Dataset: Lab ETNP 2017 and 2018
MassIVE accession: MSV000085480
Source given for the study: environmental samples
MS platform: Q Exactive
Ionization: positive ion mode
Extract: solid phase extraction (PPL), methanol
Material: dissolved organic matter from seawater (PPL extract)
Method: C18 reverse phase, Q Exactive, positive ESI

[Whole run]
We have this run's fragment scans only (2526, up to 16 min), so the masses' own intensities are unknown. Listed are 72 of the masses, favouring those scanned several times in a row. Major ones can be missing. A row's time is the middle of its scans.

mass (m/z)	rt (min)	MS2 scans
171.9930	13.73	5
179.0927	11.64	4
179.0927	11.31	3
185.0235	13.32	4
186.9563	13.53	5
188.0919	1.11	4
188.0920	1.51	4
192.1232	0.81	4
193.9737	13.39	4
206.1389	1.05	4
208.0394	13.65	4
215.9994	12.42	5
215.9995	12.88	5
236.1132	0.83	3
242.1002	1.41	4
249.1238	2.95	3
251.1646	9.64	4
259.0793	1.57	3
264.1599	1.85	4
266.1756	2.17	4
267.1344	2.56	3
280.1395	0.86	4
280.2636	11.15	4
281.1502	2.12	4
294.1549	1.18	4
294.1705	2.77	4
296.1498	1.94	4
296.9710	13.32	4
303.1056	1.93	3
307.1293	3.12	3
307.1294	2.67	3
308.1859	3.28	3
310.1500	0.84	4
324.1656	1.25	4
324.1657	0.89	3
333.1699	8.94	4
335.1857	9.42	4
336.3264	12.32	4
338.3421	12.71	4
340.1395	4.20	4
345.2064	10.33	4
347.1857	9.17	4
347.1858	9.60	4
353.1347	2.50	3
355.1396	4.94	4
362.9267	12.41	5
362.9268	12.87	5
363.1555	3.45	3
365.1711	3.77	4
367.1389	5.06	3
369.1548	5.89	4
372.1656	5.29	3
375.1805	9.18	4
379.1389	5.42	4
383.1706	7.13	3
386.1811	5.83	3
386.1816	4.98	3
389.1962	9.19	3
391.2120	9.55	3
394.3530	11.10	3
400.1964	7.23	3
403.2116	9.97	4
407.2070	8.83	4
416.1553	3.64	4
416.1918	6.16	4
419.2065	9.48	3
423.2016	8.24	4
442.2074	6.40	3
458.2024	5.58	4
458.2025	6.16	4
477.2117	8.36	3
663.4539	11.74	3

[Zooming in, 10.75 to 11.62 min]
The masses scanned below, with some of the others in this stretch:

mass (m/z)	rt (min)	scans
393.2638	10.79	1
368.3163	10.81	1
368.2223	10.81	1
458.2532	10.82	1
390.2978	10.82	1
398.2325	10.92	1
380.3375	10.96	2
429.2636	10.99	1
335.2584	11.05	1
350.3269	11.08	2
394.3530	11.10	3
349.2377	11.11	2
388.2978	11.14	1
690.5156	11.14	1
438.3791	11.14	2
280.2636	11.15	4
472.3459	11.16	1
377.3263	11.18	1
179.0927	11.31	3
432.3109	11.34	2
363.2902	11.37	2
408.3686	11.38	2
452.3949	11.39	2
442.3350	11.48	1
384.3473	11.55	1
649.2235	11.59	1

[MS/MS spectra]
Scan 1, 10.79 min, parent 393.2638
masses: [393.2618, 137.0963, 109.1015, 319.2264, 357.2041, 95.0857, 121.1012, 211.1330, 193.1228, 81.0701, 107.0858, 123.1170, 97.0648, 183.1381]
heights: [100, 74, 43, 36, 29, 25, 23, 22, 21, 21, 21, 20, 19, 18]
Tentative formulas, best first: C23H37O5+, score 0.80. Assuming C23H37O5+: fragment formulas: 319.2264 C20H31O3+, 211.1330 C12H19O3+, 193.1228 C12H17O2+, 183.1381 C11H19O2+, 137.0963 C9H13O+, 123.1170 C9H15+, 121.1012 C9H13+, 109.1015 C8H13+, 107.0858 C8H11+, 97.0648 C6H9O+, 95.0857 C7H11+, 81.0701 C6H9+. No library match. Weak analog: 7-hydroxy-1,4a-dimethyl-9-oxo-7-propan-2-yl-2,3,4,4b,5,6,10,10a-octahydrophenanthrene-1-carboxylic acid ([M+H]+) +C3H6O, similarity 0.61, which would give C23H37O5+.

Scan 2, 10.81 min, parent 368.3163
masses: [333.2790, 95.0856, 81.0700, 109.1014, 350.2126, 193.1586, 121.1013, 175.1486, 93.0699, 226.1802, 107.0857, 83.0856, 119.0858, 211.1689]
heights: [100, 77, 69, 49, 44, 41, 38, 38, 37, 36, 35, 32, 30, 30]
A weak lead: FA 20:1 amide of glycine, C22H41NO3, [M+H]+.
Peaks: 81.0700: C6H9+; 83.0856: C6H11+; 93.0699: C7H9+; 95.0856: C7H11+; 107.0857: C8H11+; 109.1014: C8H13+; 119.0858: C9H11+; 121.1013: C9H13+; 175.1486: C13H19+; 193.1586: C13H21O+; 211.1689: C13H23O2+; 226.1802: C13H24NO2+; 333.2790: C22H37O2+ loss of H2O + NH3

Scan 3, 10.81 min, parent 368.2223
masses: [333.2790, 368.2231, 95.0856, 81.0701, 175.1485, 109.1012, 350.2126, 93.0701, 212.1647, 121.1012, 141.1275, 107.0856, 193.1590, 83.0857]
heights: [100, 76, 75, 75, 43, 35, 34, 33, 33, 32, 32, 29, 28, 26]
Composition C23H30NO3+; not identified further.
Peaks: 81.0701: C6H9+; 83.0857: C6H11+; 93.0701: C7H9+; 95.0856: C7H11+; 107.0856: C8H11+; 109.1012: C8H13+; 121.1012: C9H13+; 141.1275: C9H17O+; 175.1485: C13H19+; 193.1590: C13H21O+; 212.1647: C12H22NO2+; 350.2126: C23H28NO2+ loss of H2O; 368.2231: C23H30NO3+ precursor

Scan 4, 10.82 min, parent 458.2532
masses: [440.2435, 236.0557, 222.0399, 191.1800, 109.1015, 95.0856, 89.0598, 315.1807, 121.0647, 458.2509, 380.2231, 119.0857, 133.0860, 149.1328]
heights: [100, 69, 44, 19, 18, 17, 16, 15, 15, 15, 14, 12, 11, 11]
Composition C26H36NO6+; not identified further.
Peaks: 95.0856: C7H11+; 109.1015: C8H13+; 119.0857: C9H11+; 121.0647: C8H9O+; 149.1328: C11H17+; 191.1800: C14H23+; 222.0399: C10H8NO5+; 236.0557: C11H10NO5+; 315.1807: C16H27O6+; 380.2231: C24H30NO3+ loss of C2H6O3; 440.2435: C26H34NO5+ loss of H2O; 458.2509: C26H36NO6+ precursor

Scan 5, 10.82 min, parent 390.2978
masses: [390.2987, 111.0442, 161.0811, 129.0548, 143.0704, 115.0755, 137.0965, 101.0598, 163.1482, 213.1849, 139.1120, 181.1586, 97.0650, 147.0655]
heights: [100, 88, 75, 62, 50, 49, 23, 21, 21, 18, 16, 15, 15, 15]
Comes out with scan 2, and together they fit one molecule, C22H41NO3, as [M+H]+ there and [M+Na]+ here. So this ion is probably C22H41NNaO3+.
Peaks: 97.0650: C6H9O+; 101.0598: C5H9O2+; 111.0442: C6H7O2+; 115.0755: C6H11O2+; 129.0548: C6H9O3+; 137.0965: C9H13O+; 139.1120: C9H15O+; 143.0704: C7H11O3+; 163.1482: C12H19+; 181.1586: C12H21O+; 213.1849: C13H25O2+; 390.2987: C22H41NNaO3+ precursor

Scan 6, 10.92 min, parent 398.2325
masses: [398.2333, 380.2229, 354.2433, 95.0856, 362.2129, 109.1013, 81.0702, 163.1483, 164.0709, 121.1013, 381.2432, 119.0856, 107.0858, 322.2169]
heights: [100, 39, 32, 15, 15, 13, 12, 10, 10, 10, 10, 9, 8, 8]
Composition C24H32NO4+; not identified further.
Peaks: 81.0702: C6H9+; 95.0856: C7H11+; 107.0858: C8H11+; 109.1013: C8H13+; 119.0856: C9H11+; 121.1013: C9H13+; 163.1483: C12H19+; 164.0709: C9H10NO2+; 322.2169: C22H28NO+ loss of C2H4O3; 354.2433: C23H32NO2+ loss of CO2; 362.2129: C24H28NO2+ loss of 2 H2O; 380.2229: C24H30NO3+ loss of H2O; 398.2333: C24H32NO4+ precursor

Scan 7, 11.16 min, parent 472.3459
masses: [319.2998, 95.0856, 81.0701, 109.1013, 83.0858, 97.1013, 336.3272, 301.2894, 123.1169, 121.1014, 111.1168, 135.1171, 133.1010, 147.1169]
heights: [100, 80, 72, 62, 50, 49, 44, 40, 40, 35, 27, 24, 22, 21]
C26H50NO4S+; most likely C26H49NO4S as [M+H]+. No structure assigned.
Peaks: 81.0701: C6H9+; 83.0858: C6H11+; 95.0856: C7H11+; 97.1013: C7H13+; 109.1013: C8H13+; 111.1168: C8H15+; 121.1014: C9H13+; 123.1169: C9H15+; 133.1010: C10H13+; 135.1171: C10H15+; 147.1169: C11H15+; 301.2894: C22H37+; 319.2998: C22H39O+; 336.3272: C22H42NO+

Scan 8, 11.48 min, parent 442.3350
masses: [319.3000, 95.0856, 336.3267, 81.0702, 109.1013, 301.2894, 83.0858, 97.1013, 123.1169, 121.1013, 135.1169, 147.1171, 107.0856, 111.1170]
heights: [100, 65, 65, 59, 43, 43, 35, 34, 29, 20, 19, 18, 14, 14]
Ion C25H48NO3S+; neutral C25H47NO3S, RDBE 3; structure open.
Peaks: 81.0702: C6H9+; 83.0858: C6H11+; 95.0856: C7H11+; 97.1013: C7H13+; 107.0856: C8H11+; 109.1013: C8H13+; 111.1170: C8H15+; 121.1013: C9H13+; 123.1169: C9H15+; 135.1169: C10H15+; 147.1171: C11H15+; 301.2894: C22H37+; 319.3000: C22H39O+; 336.3267: C22H42NO+

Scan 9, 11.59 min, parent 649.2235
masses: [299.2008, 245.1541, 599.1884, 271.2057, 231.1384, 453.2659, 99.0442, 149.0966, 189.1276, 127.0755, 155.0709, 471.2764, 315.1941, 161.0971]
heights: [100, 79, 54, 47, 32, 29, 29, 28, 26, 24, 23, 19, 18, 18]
Fragments with one fitting formula: 155.0709 C8H11O3+, 149.0966 C10H13O+, 127.0755 C7H11O2+, 99.0442 C5H7O2+. Formula: undetermined. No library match.

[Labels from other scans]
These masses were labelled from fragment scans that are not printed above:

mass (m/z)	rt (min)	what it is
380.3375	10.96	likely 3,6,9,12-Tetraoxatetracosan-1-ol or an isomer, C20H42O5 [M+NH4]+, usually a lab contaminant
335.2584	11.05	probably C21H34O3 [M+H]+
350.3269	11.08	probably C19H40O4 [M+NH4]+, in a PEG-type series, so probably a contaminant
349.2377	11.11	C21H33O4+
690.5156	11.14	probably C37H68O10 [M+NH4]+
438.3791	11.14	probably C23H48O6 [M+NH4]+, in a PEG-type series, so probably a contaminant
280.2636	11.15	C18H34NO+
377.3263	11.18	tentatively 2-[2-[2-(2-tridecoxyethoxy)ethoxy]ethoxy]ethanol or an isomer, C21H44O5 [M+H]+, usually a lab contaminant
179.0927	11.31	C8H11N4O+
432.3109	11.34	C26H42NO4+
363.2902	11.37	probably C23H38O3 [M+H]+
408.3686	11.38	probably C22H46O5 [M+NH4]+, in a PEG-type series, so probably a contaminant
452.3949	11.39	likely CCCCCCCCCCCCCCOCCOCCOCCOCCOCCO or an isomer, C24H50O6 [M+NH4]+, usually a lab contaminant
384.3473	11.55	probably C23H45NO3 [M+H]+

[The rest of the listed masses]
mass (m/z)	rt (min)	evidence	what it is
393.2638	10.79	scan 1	unlabelled
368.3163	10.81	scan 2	tentatively FA 20:1 amide of glycine, C22H41NO3 [M+H]+
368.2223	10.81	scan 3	C23H30NO3+
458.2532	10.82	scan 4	C26H36NO6+
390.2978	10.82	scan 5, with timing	probably [M+Na]+ of the molecule that gives 368.3163 (tentatively FA 20:1 amide of glycine)
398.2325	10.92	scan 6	C24H32NO4+
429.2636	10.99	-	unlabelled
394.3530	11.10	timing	probably [M+NH4]+ of the molecule that gives 377.3263 (C21H44O5), usually a lab contaminant
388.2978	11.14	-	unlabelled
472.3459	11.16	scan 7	probably C26H49NO4S [M+H]+
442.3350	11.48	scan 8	C25H48NO3S+
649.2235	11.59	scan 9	unlabelled

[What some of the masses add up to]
- At 10.81 min, 2 masses probably come from one molecule, tentatively FA 20:1 amide of glycine (C22H41NO3): 368.3163 [M+H]+ and 390.2978 [M+Na]+.
- At 11.18 min, 2 masses probably come from one molecule, tentatively 2-[2-[2-(2-tridecoxyethoxy)ethoxy]ethoxy]ethanol or an isomer (C21H44O5), usually a lab contaminant: 377.3263 [M+H]+ and 394.3530 [M+NH4]+.